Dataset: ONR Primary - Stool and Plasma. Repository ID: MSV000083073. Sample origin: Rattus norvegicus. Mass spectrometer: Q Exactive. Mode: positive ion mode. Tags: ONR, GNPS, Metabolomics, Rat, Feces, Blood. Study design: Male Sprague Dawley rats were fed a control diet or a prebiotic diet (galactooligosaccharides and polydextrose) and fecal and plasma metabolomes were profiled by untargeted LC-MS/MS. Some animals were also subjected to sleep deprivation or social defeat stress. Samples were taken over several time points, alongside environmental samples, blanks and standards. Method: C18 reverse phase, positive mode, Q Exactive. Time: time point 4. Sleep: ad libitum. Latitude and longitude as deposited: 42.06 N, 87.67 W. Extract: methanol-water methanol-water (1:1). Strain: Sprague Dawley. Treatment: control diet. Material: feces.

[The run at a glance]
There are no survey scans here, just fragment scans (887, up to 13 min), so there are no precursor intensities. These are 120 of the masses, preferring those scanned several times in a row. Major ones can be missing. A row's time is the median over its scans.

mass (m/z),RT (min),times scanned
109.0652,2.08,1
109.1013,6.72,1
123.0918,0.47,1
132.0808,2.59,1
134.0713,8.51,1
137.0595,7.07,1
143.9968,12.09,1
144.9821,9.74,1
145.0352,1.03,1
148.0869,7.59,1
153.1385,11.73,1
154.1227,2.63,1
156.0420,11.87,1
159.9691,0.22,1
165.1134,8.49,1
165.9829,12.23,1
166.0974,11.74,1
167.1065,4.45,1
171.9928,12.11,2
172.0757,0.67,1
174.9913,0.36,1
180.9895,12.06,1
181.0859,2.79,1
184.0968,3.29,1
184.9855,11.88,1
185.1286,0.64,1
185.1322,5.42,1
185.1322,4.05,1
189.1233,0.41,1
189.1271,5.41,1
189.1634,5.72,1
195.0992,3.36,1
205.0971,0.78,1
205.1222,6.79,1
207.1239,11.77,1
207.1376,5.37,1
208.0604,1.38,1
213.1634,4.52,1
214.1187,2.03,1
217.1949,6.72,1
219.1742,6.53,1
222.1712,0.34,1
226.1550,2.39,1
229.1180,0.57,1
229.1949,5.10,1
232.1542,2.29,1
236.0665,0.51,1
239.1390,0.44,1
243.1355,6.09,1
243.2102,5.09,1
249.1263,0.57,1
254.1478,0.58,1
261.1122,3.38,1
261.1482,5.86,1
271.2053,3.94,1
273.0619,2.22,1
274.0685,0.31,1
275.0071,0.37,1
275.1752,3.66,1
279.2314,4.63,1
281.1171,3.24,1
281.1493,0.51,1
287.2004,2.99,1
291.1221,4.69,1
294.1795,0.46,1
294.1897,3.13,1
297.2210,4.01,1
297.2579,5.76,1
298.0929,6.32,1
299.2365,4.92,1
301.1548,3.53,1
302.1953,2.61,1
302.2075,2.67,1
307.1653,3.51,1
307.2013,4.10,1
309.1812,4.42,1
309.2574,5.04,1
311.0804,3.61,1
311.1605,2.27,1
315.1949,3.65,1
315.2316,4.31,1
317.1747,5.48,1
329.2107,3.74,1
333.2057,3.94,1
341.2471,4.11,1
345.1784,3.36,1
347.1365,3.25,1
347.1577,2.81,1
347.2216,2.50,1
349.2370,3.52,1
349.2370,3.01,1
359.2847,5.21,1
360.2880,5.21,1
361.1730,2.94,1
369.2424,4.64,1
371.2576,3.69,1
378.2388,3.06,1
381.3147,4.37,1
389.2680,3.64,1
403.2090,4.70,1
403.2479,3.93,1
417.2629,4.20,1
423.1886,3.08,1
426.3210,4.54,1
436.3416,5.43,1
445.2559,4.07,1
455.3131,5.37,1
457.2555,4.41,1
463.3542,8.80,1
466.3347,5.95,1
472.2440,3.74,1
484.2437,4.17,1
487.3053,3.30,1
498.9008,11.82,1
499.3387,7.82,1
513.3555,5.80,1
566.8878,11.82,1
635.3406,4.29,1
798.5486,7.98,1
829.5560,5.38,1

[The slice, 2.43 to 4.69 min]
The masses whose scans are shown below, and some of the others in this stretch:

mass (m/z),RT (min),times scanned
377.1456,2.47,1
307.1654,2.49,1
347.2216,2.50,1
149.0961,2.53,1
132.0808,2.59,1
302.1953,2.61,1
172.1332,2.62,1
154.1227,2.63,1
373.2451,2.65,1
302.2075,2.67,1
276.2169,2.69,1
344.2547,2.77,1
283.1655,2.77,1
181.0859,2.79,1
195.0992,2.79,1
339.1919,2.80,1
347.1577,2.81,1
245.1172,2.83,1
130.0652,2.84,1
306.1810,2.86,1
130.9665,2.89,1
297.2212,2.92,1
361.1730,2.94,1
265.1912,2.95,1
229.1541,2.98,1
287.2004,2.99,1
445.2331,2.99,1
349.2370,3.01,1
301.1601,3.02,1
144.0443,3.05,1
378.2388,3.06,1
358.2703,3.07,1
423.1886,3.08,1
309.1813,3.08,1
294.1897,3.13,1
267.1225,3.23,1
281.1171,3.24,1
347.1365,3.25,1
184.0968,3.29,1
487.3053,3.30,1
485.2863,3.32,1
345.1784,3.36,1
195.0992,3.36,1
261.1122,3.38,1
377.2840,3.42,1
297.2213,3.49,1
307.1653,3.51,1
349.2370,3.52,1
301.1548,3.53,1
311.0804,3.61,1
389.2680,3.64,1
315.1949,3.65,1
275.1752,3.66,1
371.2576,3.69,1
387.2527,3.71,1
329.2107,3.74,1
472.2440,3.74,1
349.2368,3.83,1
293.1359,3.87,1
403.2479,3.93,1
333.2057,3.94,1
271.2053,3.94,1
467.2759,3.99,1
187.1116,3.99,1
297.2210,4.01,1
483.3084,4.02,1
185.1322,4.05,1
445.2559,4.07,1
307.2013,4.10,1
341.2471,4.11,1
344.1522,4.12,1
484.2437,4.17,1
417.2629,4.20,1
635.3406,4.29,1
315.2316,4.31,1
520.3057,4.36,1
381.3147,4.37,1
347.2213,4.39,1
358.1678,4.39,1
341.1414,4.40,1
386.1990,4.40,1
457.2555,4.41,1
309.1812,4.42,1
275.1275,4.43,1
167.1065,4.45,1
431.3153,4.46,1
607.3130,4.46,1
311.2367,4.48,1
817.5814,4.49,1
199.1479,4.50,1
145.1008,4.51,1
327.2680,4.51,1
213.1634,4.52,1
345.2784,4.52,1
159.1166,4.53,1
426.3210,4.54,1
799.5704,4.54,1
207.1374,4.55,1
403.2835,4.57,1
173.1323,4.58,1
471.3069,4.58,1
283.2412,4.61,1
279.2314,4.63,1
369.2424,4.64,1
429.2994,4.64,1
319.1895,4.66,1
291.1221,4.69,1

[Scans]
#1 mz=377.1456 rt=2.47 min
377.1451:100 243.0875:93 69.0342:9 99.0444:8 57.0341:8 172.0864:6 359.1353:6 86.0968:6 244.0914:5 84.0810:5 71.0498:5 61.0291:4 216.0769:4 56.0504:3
Putatively Riboflavin (C17H20N4O6, [M+H]+): Cc1cc2nc3c(=O)[nH]c(=O)nc-3n(CC(O)C(O)C(O)CO)c2cc1C.
Peak assignments: 57.0341 = C3H5O+; 61.0291 = C2H5O2+; 69.0342 = C4H5O+; 71.0498 = C4H7O+; 99.0444 = C5H7O2+; 172.0864 = C10H10N3+; 216.0769 = C11H10N3O2+; 377.1451 = precursor

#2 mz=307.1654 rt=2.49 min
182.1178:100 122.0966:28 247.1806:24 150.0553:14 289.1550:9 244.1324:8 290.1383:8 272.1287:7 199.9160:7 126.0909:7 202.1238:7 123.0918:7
Ion formula probably C16H23N2O4+. This ion alone may not settle the call.
Peak assignments: 122.0966 = C8H12N+; 123.0918 = C7H11N2+; 126.0909 = C7H12NO+; 150.0553 = C8H8NO2+; 182.1178 = C10H16NO2+; 202.1238 = C13H16NO+; 272.1287 = C16H18NO3+ (loss of H2O + NH3); 289.1550 = C16H21N2O3+ (loss of H2O); 290.1383 = C16H20NO4+ (loss of NH3)

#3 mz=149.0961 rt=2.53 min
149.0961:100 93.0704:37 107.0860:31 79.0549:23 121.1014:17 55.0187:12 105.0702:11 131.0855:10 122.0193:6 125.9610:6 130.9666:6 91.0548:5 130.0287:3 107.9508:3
Composition C10H13O+; not identified further.
Peak assignments: 55.0187 = C3H3O+ (loss of C7H10); 79.0549 = C6H7+ (loss of C4H6O); 91.0548 = C7H7+ (loss of C3H6O); 93.0704 = C7H9+ (loss of C3H4O); 105.0702 = C8H9+ (loss of C2H4O); 107.0860 = C8H11+ (loss of C2H2O); 121.1014 = C9H13+ (loss of CO); 131.0855 = C10H11+ (loss of H2O); 149.0961 = precursor
Ranked candidates for C10H14O2 [M+H-H2O]+: 4-cyclohexa-1,5-dien-1-ylbutanoic acid, O=C(O)CCCC1=CCCC=C1 0.04; something else 0.96

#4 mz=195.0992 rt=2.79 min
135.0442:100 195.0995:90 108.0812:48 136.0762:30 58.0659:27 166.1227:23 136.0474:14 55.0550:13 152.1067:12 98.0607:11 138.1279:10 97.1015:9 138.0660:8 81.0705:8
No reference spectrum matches. Formula: undetermined. Small ions: 138.0660 C6H8N3O+, 136.0762 C8H10NO+, 97.1015 C7H13+, 81.0705 C6H9+.

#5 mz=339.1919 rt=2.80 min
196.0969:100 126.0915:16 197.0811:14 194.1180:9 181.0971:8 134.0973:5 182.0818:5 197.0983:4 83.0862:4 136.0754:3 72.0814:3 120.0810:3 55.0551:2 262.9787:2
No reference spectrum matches. Ranked ion formulas (unconfirmed): C17H27N2O5+ 0.31. Small ions: 126.0915 C7H12NO+.

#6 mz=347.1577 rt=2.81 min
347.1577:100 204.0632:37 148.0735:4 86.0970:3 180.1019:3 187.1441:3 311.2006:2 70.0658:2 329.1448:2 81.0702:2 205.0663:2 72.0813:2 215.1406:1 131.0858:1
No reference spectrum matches. Ranked ion formulas (unconfirmed): C16H24N2NaO5+ 0.32. Small ions: 86.0970 C5H12N+.

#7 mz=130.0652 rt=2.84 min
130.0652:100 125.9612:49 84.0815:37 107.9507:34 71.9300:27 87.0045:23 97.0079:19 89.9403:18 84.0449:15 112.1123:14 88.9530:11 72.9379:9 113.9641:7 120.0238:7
Ion formula probably C9H8N+. Some main peaks are unassigned, so the spectrum may be mixed.

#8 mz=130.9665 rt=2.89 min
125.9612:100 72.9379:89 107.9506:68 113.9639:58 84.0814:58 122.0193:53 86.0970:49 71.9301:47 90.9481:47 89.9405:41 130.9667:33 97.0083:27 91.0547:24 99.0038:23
Probably not a sample metabolite as such: iron adduct ion, FeC2H5NO2+.

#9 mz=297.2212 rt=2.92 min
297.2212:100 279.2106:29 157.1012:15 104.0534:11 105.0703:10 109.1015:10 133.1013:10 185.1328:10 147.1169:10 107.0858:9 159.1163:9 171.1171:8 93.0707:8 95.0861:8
Ion formula probably C21H29O+.
Peak assignments: 93.0707 = C7H9+; 95.0861 = C7H11+; 105.0703 = C8H9+; 107.0858 = C8H11+; 109.1015 = C8H13+; 133.1013 = C10H13+; 147.1169 = C11H15+; 157.1012 = C12H13+; 159.1163 = C12H15+; 171.1171 = C13H15+; 185.1328 = C14H17+; 279.2106 = C21H27+ (loss of H2O); 297.2212 = precursor

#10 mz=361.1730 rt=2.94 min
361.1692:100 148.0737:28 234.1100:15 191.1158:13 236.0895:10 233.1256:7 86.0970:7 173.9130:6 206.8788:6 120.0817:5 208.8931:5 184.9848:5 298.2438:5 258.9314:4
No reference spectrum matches. Formula: undetermined. Small ions: 86.0970 C5H12N+.

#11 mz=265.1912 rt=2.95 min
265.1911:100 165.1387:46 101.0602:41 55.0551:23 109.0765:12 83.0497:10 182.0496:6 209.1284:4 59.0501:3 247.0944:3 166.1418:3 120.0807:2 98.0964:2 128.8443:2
Ion formula probably C15H25N2O2+.
Peak assignments: 55.0551 = C4H7+; 59.0501 = C3H7O+; 83.0497 = C5H7O+; 98.0964 = C6H12N+; 101.0602 = C5H9O2+; 109.0765 = C6H9N2+; 120.0807 = C8H10N+; 165.1387 = C10H17N2+; 209.1284 = C11H17N2O2+ (loss of C4H8); 265.1911 = precursor

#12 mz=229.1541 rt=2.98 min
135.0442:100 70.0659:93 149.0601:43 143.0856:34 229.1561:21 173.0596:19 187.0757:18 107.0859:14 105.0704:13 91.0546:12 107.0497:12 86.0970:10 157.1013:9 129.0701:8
Ion C11H21N2O3+, likely [M+H]+ of C11H20N2O3; structure open.

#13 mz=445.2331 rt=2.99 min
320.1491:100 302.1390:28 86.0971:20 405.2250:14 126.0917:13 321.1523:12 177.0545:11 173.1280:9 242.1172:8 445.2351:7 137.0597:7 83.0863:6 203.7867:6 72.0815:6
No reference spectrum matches. Ranked ion formulas (unconfirmed): C24H33N2O6+ 0.43. Small ions: 126.0917 C7H12NO+, 86.0971 C5H12N+.

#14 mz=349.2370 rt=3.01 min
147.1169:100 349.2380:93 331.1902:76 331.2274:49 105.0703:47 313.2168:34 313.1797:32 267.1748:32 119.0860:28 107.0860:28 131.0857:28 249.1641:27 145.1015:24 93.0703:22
Ion C21H33O4+, likely [M+H]+ of C21H32O4; structure open.
Peak assignments: 93.0703 = C7H9+; 105.0703 = C8H9+; 107.0860 = C8H11+; 119.0860 = C9H11+; 131.0857 = C10H11+; 145.1015 = C11H13+; 147.1169 = C11H15+; 249.1641 = C19H21+; 267.1748 = C19H23O+; 313.2168 = C21H29O2+ (loss of 2 H2O); 331.2274 = C21H31O3+ (loss of H2O); 349.2380 = precursor
Ranked candidates: Alfadolone, CC12CC(=O)C3C(CCC4CC(O)CCC43C)C1CCC2C(=O)CO as [M+H]+ 0.32; CC12CCC(O)CC1CCC1C2C(O)CC2(C)C1CCC2(O)C(=O)CO as [M+H-H2O]+ 0.13; CC(=O)C1(O)CCC2C3CCC4CC(O)CCC4(C)C3C(=O)CC21C as [M+H]+ 0.10; CC(=O)C1CCC2C3CCC4CC(O)C(O)CC4(C)C3C(=O)CC12C as [M+H]+ 0.07; CC(=O)C1(O)CCC2C3CC(=O)C4CC(O)CCC4(C)C3CCC21C as [M+H]+ 0.04; something else 0.34

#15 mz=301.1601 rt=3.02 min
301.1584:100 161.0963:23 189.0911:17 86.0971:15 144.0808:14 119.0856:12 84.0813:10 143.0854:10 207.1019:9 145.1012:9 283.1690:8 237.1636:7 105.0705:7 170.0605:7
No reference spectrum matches. Formula: undetermined. Small ions: 145.1012 C11H13+, 143.0854 C11H11+, 119.0856 C9H11+, 105.0705 C8H9+, 86.0971 C5H12N+, 84.0813 C5H10N+.

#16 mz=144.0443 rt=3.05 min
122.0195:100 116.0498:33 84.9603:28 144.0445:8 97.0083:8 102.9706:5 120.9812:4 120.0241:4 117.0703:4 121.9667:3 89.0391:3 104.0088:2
Ion formula probably C9H6NO+. This scan alone may not settle the call. Some main peaks are unassigned, so the spectrum may be mixed.

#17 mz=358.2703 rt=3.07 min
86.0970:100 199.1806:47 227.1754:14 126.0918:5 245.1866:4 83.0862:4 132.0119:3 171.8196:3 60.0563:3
Ion C18H36N3O4+, likely [M+H]+ of C18H35N3O4; structure open.
Peak assignments: 86.0970 = C5H12N+; 126.0918 = C7H12NO+; 199.1806 = C11H23N2O+; 227.1754 = C12H23N2O2+; 245.1866 = C12H25N2O3+
Ranked candidates for C18H35N3O4 [M+H]+: Leu-leu-leu, CC(C)CC(N)C(=O)NC(CC(C)C)C(=O)NC(CC(C)C)C(=O)O 0.15; Ile-Ile-Ile, CCC(C)C(N)C(=O)NC(C(=O)NC(C(=O)O)C(C)CC)C(C)CC 0.04; something else 0.81

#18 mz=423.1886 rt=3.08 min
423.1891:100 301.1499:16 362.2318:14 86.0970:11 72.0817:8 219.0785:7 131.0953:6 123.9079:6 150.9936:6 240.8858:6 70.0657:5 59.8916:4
Ion formula probably C22H28N2NaO5+. This ion alone may not settle the call.

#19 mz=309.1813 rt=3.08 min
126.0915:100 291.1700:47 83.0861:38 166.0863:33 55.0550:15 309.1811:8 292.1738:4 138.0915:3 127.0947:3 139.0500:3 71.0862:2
Ion formula probably C19H26NaO2+. This ion alone may not settle the call. Some main peaks are unassigned, so the spectrum may be mixed.

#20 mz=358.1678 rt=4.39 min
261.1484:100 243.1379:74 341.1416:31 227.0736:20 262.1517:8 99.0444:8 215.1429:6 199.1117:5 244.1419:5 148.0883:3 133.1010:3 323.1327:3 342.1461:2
Composition C17H28NO5S+; not identified further.
Peak assignments: 99.0444 = C5H7O2+; 199.1117 = C14H15O+; 215.1429 = C15H19O+; 227.0736 = C11H15O3S+; 243.1379 = C16H19O2+; 261.1484 = C16H21O3+; 341.1416 = C17H25O5S+ (loss of NH3)

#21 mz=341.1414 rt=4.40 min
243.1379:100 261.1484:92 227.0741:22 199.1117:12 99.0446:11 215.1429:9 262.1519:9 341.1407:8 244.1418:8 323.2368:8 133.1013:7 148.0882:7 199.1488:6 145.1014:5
Composition C17H25O5S+; not identified further. This ion alone may not settle the call.
Peak assignments: 99.0446 = C5H7O2+; 133.1013 = C10H13+; 145.1014 = C11H13+; 199.1117 = C14H15O+; 199.1488 = C15H19+; 215.1429 = C15H19O+; 227.0741 = C11H15O3S+; 243.1379 = C16H19O2+; 261.1484 = C16H21O3+ (loss of CH4O2S); 341.1407 = precursor

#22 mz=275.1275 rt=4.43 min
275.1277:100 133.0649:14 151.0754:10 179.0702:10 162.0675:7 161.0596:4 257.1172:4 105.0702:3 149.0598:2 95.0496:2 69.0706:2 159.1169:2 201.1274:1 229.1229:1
Composition C16H19O4+; not identified further.
Peak assignments: 69.0706 = C5H9+; 95.0496 = C6H7O+; 105.0702 = C8H9+; 133.0649 = C9H9O+; 149.0598 = C9H9O2+; 151.0754 = C9H11O2+; 159.1169 = C12H15+; 161.0596 = C10H9O2+; 162.0675 = C10H10O2+•; 179.0702 = C10H11O3+ (loss of C6H8O); 201.1274 = C14H17O+ (loss of C2H2O3); 229.1229 = C15H17O2+ (loss of CH2O2); 257.1172 = C16H17O3+ (loss of H2O); 275.1277 = precursor

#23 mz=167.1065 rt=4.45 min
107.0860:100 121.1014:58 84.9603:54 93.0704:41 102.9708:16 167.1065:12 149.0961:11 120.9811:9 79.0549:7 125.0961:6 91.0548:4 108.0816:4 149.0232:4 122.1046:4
Composition C10H15O2+; not identified further.
Peak assignments: 79.0549 = C6H7+ (loss of C4H8O2); 91.0548 = C7H7+ (loss of C3H8O2); 93.0704 = C7H9+ (loss of C3H6O2); 107.0860 = C8H11+ (loss of C2H4O2); 121.1014 = C9H13+ (loss of CH2O2); 125.0961 = C8H13O+ (loss of C2H2O); 149.0961 = C10H13O+ (loss of H2O); 167.1065 = precursor

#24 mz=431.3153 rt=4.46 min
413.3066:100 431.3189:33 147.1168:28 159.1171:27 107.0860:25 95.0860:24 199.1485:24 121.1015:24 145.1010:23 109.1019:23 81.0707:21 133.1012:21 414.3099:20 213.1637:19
Composition C27H43O4+; not identified further.
Peak assignments: 81.0707 = C6H9+; 95.0860 = C7H11+; 107.0860 = C8H11+; 109.1019 = C8H13+; 121.1015 = C9H13+; 133.1012 = C10H13+; 145.1010 = C11H13+; 147.1168 = C11H15+; 159.1171 = C12H15+; 199.1485 = C15H19+; 213.1637 = C16H21+; 413.3066 = C27H41O3+ (loss of H2O); 431.3189 = precursor

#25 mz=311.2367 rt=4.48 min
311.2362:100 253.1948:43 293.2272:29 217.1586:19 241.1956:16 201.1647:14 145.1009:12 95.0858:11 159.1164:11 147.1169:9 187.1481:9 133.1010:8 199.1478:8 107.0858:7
Composition C22H31O+; not identified further.
Peak assignments: 95.0858 = C7H11+; 107.0858 = C8H11+; 133.1010 = C10H13+; 145.1009 = C11H13+; 147.1169 = C11H15+; 159.1164 = C12H15+; 187.1481 = C14H19+; 199.1478 = C15H19+; 201.1647 = C15H21+; 217.1586 = C15H21O+ (loss of C7H10); 241.1956 = C18H25+ (loss of C4H6O); 253.1948 = C19H25+ (loss of C3H6O); 293.2272 = C22H29+ (loss of H2O); 311.2362 = precursor
Ranked candidates for C22H32O2 [M+H-H2O]+: CC(C=O)C1CCC2C3=CC=C4CC(O)CCC4(C)C3CCC21C 0.30; CC#CC1(O)CCC2C3CCC4CC(=O)CCC4(C)C3CCC21C 0.03; something else 0.67

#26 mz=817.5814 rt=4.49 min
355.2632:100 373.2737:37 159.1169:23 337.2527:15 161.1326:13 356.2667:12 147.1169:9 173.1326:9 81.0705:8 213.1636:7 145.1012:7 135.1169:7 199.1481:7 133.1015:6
Composition C48H81O10+; not identified further.
Peak assignments: 81.0705 = C6H9+; 133.1015 = C10H13+; 135.1169 = C10H15+; 145.1012 = C11H13+; 147.1169 = C11H15+; 159.1169 = C12H15+; 161.1326 = C12H17+; 173.1326 = C13H17+; 199.1481 = C15H19+; 213.1636 = C16H21+; 337.2527 = C24H33O+; 355.2632 = C24H35O2+; 373.2737 = C24H37O3+

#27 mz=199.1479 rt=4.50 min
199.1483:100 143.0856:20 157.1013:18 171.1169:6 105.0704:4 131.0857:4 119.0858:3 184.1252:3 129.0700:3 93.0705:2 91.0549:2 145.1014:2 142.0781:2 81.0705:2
Composition C15H19+; not identified further.
Peak assignments: 81.0705 = C6H9+; 91.0549 = C7H7+; 93.0705 = C7H9+; 105.0704 = C8H9+ (loss of C7H10); 119.0858 = C9H11+ (loss of C6H8); 129.0700 = C10H9+ (loss of C5H10); 131.0857 = C10H11+ (loss of C5H8); 143.0856 = C11H11+ (loss of C4H8); 145.1014 = C11H13+ (loss of C4H6); 157.1013 = C12H13+ (loss of C3H6); 171.1169 = C13H15+ (loss of C2H4); 184.1252 = C14H16+•; 199.1483 = precursor

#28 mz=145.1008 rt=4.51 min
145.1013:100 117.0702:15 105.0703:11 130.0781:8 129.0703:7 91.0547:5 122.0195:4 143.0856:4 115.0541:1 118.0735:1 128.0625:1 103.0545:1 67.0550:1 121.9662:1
Composition C11H13+; not identified further.
Peak assignments: 67.0550 = C5H7+ (loss of C6H6); 91.0547 = C7H7+ (loss of C4H6); 103.0545 = C8H7+ (loss of C3H6); 105.0703 = C8H9+ (loss of C3H4); 115.0541 = C9H7+ (loss of C2H6); 117.0702 = C9H9+ (loss of C2H4); 129.0703 = C10H9+ (loss of CH4); 130.0781 = C10H10+•; 145.1013 = precursor

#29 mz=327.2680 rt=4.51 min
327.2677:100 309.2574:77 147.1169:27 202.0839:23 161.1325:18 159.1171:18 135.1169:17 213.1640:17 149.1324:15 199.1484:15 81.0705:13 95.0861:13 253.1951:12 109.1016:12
Composition C23H35O+; not identified further. Class: Steroids and steroid derivatives.
Peak assignments: 81.0705 = C6H9+; 95.0861 = C7H11+; 109.1016 = C8H13+; 135.1169 = C10H15+; 147.1169 = C11H15+; 149.1324 = C11H17+; 159.1171 = C12H15+; 161.1325 = C12H17+; 199.1484 = C15H19+; 213.1640 = C16H21+; 253.1951 = C19H25+ (loss of C4H10O); 309.2574 = C23H33+ (loss of H2O); 327.2677 = precursor
Ranked candidates for C23H34O [M+H]+: C=C1C=CCC23CCC4C(CCC5CC(O)CCC54C)C2CCC13 0.07; C#CC(C)C1CCC2C3CC=C4CC(O)CCC4(C)C3CCC12C 0.06; CC1CC(O)CC2CCC3=C4CCC5CCCCC5C4=CCC3C12 0.03; something else 0.84

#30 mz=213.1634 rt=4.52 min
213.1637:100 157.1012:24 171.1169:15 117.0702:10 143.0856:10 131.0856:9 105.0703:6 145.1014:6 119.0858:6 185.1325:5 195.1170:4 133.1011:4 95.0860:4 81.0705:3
Composition C16H21+; not identified further.
Peak assignments: 81.0705 = C6H9+; 95.0860 = C7H11+; 105.0703 = C8H9+; 117.0702 = C9H9+ (loss of C7H12); 119.0858 = C9H11+ (loss of C7H10); 131.0856 = C10H11+ (loss of C6H10); 133.1011 = C10H13+ (loss of C6H8); 143.0856 = C11H11+ (loss of C5H10); 145.1014 = C11H13+ (loss of C5H8); 157.1012 = C12H13+ (loss of C4H8); 171.1169 = C13H15+ (loss of C3H6); 185.1325 = C14H17+ (loss of C2H4); 213.1637 = precursor

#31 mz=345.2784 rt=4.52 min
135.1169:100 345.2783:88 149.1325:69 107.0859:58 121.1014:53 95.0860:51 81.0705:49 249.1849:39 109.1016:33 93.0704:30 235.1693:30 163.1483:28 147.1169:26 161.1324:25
Composition C23H37O2+; not identified further. Class: Steroids and steroid derivatives.
Peak assignments: 81.0705 = C6H9+; 93.0704 = C7H9+; 95.0860 = C7H11+; 107.0859 = C8H11+; 109.1016 = C8H13+; 121.1014 = C9H13+; 135.1169 = C10H15+; 147.1169 = C11H15+; 149.1325 = C11H17+; 161.1324 = C12H17+; 163.1483 = C12H19+; 235.1693 = C15H23O2+; 249.1849 = C16H25O2+ (loss of C7H12); 345.2783 = precursor

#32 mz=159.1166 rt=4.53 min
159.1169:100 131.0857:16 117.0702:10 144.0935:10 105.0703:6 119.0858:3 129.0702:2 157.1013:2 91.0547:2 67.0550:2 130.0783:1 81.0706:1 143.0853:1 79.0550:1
Composition C12H15+; not identified further.
Peak assignments: 67.0550 = C5H7+ (loss of C7H8); 79.0550 = C6H7+ (loss of C6H8); 81.0706 = C6H9+ (loss of C6H6); 91.0547 = C7H7+ (loss of C5H8); 105.0703 = C8H9+ (loss of C4H6); 117.0702 = C9H9+ (loss of C3H6); 119.0858 = C9H11+ (loss of C3H4); 129.0702 = C10H9+ (loss of C2H6); 131.0857 = C10H11+ (loss of C2H4); 143.0853 = C11H11+ (loss of CH4); 144.0935 = C11H12+•; 159.1169 = precursor

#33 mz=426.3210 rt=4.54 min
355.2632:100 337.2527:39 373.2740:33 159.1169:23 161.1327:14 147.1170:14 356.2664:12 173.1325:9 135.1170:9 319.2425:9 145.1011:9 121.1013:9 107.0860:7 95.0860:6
Likely Muricholic acid, CC(CCC(=O)O)C1CCC2C3C(O)C(O)C4CC(O)CCC4(C)C3CCC12C (C24H40O5, [M+NH4]+).
Peak assignments: 95.0860 = C7H11+; 107.0860 = C8H11+; 121.1013 = C9H13+; 135.1170 = C10H15+; 145.1011 = C11H13+; 147.1170 = C11H15+; 159.1169 = C12H15+; 161.1327 = C12H17+; 173.1325 = C13H17+; 337.2527 = C24H33O+; 355.2632 = C24H35O2+; 373.2740 = C24H37O3+ (loss of 2 H2O + NH3)
Ranked candidates for C24H40O5 [M+NH4]+: Muricholic acid, CC(CCC(=O)O)C1CCC2C3C(O)C(O)C4CC(O)CCC4(C)C3CCC12C 0.73; CC(CCC(=O)O)C1CCC2C3C(O)CC4CC(O)CCC4(C)C3C(O)CC12C 0.05; something else 0.22

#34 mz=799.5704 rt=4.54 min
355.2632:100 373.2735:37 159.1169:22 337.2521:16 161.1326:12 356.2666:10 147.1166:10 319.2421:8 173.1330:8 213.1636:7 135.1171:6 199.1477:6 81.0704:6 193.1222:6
Composition C48H79O9+; not identified further. This ion alone may not settle the call.
Peak assignments: 81.0704 = C6H9+; 135.1171 = C10H15+; 147.1166 = C11H15+; 159.1169 = C12H15+; 161.1326 = C12H17+; 173.1330 = C13H17+; 193.1222 = C12H17O2+; 199.1477 = C15H19+; 213.1636 = C16H21+; 319.2421 = C24H31+; 337.2521 = C24H33O+; 355.2632 = C24H35O2+; 373.2735 = C24H37O3+

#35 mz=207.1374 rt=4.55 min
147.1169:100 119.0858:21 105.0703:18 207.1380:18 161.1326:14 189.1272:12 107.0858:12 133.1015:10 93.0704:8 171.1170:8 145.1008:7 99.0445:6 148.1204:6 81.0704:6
Composition C13H19O2+; not identified further.
Peak assignments: 81.0704 = C6H9+; 93.0704 = C7H9+; 99.0445 = C5H7O2+; 105.0703 = C8H9+; 107.0858 = C8H11+; 119.0858 = C9H11+ (loss of C4H8O2); 133.1015 = C10H13+ (loss of C3H6O2); 145.1008 = C11H13+ (loss of C2H6O2); 147.1169 = C11H15+ (loss of C2H4O2); 161.1326 = C12H17+ (loss of CH2O2); 171.1170 = C13H15+ (loss of 2 H2O); 189.1272 = C13H17O+ (loss of H2O); 207.1380 = precursor

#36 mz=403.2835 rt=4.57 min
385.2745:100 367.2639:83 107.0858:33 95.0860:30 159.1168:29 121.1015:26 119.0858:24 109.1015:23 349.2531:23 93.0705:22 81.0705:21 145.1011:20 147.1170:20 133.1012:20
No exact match. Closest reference: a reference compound, CC(CCC(=O)O)C1CCC2C3CC(=O)C4CC(O)CCC4(C)C3CCC12C ([M+H-H2O]+ 373.2737), shifted by +30.0106 (+CH2O). That gives C25H39O4+. The formula is firmer than the structure.
Peak assignments: 95.0860 = C7H11+; 107.0858 = C8H11+; 109.1015 = C8H13+; 119.0858 = C9H11+; 121.1015 = C9H13+; 133.1012 = C10H13+; 145.1011 = C11H13+; 147.1170 = C11H15+; 159.1168 = C12H15+; 349.2531 = C25H33O+ (loss of 3 H2O); 367.2639 = C25H35O2+ (loss of 2 H2O); 385.2745 = C25H37O3+ (loss of H2O)

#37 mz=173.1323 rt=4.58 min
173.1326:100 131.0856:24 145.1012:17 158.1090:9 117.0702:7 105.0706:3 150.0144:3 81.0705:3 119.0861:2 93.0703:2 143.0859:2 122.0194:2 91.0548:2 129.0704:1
Composition C13H17+; not identified further.
Peak assignments: 81.0705 = C6H9+ (loss of C7H8); 91.0548 = C7H7+ (loss of C6H10); 93.0703 = C7H9+ (loss of C6H8); 105.0706 = C8H9+ (loss of C5H8); 117.0702 = C9H9+ (loss of C4H8); 119.0861 = C9H11+ (loss of C4H6); 129.0704 = C10H9+ (loss of C3H8); 131.0856 = C10H11+ (loss of C3H6); 143.0859 = C11H11+ (loss of C2H6); 145.1012 = C11H13+ (loss of C2H4); 158.1090 = C12H14+•; 173.1326 = precursor

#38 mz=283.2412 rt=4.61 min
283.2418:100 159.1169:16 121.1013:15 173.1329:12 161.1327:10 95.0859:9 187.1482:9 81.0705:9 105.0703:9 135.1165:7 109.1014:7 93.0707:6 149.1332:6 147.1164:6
Composition C21H31+; not identified further.
Peak assignments: 81.0705 = C6H9+; 93.0707 = C7H9+; 95.0859 = C7H11+; 105.0703 = C8H9+; 109.1014 = C8H13+; 121.1013 = C9H13+; 135.1165 = C10H15+; 147.1164 = C11H15+; 149.1332 = C11H17+; 159.1169 = C12H15+; 161.1327 = C12H17+; 173.1329 = C13H17+; 187.1482 = C14H19+ (loss of C7H12); 283.2418 = precursor
Ranked candidates for C21H34O2 [M+H-2H2O]+: C=CC1CCC2C3C(O)CC4CC(O)CCC4(C)C3CCC12C 0.12; C=CC1CCC2C3CCC4CC(O)CCC4(C)C3CC(O)C12C 0.09; something else 0.79

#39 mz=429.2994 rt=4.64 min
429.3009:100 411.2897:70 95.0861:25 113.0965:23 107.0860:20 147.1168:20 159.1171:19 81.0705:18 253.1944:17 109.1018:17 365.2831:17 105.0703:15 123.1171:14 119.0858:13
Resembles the [M+H-H2O]+ spectrum of Gitoxigenin (CC12CCC(O)CC1CCC1C2CCC2(C)C(C3=CC(=O)OC3)C(O)CC12O, m/z 373.2373); the precursor differs by +C4H8. That gives C27H41O4+. The scaffold is a hypothesis.
Peak assignments: 81.0705 = C6H9+; 95.0861 = C7H11+; 105.0703 = C8H9+; 107.0860 = C8H11+; 109.1018 = C8H13+; 119.0858 = C9H11+; 123.1171 = C9H15+; 147.1168 = C11H15+; 159.1171 = C12H15+; 411.2897 = C27H39O3+ (loss of H2O); 429.3009 = precursor

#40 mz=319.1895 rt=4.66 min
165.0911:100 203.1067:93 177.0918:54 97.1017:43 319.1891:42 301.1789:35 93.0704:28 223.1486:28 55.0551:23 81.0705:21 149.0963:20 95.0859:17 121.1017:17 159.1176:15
Composition C19H27O4+; not identified further.
Peak assignments: 55.0551 = C4H7+; 81.0705 = C6H9+; 93.0704 = C7H9+; 95.0859 = C7H11+; 97.1017 = C7H13+; 121.1017 = C9H13+; 149.0963 = C10H13O+; 159.1176 = C12H15+; 165.0911 = C10H13O2+; 177.0918 = C11H13O2+; 203.1067 = C13H15O2+; 223.1486 = C17H19+; 319.1891 = precursor

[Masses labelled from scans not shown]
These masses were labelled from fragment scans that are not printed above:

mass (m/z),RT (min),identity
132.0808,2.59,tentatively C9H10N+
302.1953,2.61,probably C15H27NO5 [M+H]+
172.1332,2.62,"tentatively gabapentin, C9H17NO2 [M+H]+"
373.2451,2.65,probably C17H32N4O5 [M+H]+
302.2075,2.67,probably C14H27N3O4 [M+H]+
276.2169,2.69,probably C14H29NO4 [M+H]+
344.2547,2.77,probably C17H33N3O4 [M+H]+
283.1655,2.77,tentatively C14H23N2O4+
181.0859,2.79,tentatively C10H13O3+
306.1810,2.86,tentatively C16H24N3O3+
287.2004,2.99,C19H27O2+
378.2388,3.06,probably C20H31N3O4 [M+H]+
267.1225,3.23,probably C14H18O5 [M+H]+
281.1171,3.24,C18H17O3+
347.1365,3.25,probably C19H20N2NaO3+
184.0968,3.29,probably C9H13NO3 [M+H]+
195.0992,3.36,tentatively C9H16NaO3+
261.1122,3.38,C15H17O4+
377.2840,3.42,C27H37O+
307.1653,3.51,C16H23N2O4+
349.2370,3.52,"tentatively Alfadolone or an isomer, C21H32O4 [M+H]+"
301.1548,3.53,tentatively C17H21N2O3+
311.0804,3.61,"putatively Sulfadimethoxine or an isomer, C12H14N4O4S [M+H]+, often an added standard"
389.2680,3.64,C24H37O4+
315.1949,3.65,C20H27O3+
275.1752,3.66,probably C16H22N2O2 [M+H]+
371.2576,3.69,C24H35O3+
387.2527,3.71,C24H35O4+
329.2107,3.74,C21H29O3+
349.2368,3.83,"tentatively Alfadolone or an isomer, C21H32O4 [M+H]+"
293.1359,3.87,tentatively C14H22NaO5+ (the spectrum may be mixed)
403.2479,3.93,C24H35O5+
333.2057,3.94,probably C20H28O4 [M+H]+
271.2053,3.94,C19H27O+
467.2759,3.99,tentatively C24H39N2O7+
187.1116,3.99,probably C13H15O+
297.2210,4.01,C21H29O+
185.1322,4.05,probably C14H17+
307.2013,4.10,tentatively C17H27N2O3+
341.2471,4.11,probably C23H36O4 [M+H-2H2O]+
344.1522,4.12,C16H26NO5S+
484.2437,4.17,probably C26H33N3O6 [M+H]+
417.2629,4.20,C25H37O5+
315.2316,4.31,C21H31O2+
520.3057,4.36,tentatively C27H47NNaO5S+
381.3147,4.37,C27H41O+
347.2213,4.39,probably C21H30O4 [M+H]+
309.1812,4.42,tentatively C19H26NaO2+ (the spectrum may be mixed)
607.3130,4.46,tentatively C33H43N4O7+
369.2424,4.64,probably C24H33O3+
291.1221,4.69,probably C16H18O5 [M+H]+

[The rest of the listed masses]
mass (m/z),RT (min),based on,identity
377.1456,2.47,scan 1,"putatively Riboflavin, C17H20N4O6 [M+H]+"
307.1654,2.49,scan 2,tentatively C16H23N2O4+
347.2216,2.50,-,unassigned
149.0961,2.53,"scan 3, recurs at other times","C10H13O+ (perhaps background, or a peak's tail)"
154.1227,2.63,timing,probably [M+H-H2O]+ of the molecule that gives 172.1332 (tentatively gabapentin)
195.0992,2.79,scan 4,unassigned
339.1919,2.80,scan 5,unassigned
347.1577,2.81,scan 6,unassigned
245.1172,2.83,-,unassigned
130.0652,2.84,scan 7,tentatively C9H8N+ (the spectrum may be mixed)
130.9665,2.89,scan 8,probably an iron adduct ion
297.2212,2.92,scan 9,tentatively C21H29O+
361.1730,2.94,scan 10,unassigned
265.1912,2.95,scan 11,tentatively C15H25N2O2+
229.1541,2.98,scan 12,probably C11H20N2O3 [M+H]+
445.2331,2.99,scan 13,unassigned
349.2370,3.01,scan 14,probably C21H32O4 [M+H]+
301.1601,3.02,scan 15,unassigned
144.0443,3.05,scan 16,tentatively C9H6NO+ (the spectrum may be mixed)
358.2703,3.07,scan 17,probably C18H35N3O4 [M+H]+
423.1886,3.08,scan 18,tentatively C22H28N2NaO5+
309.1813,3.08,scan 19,tentatively C19H26NaO2+ (the spectrum may be mixed)
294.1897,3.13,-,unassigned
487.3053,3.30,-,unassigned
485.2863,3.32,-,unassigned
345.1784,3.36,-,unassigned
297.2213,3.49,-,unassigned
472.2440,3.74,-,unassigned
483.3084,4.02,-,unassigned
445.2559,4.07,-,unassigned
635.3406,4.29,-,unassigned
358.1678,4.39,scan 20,C17H28NO5S+
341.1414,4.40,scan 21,probably C17H25O5S+
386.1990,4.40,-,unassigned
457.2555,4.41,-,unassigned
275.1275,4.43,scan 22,C16H19O4+
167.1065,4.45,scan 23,C10H15O2+
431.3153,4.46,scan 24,C27H43O4+
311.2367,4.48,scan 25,C22H31O+
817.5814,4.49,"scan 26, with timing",probably [2M+H]+ of the molecule that gives 426.3210 (likely Muricholic acid)
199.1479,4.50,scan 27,C15H19+
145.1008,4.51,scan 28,C11H13+
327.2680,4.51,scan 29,C23H35O+
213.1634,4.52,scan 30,C16H21+
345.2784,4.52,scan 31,C23H37O2+
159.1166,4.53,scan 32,C12H15+
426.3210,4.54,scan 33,"likely Muricholic acid, C24H40O5 [M+NH4]+"
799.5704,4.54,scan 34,probably C48H79O9+
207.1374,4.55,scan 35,C13H19O2+
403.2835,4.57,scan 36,C25H39O4+
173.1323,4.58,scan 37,C13H17+
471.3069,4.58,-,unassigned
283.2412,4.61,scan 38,C21H31+
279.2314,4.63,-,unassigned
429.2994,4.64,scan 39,C27H41O4+
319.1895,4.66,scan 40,C19H27O4+

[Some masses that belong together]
- At 2.62 min, 2 masses probably come from one molecule, tentatively gabapentin (C9H17NO2): 172.1332 [M+H]+ and 154.1227 [M+H-H2O]+.
- At 4.54 min, 2 masses probably come from one molecule, likely Muricholic acid (C24H40O5): 426.3210 [M+NH4]+ and 817.5814 [2M+H]+.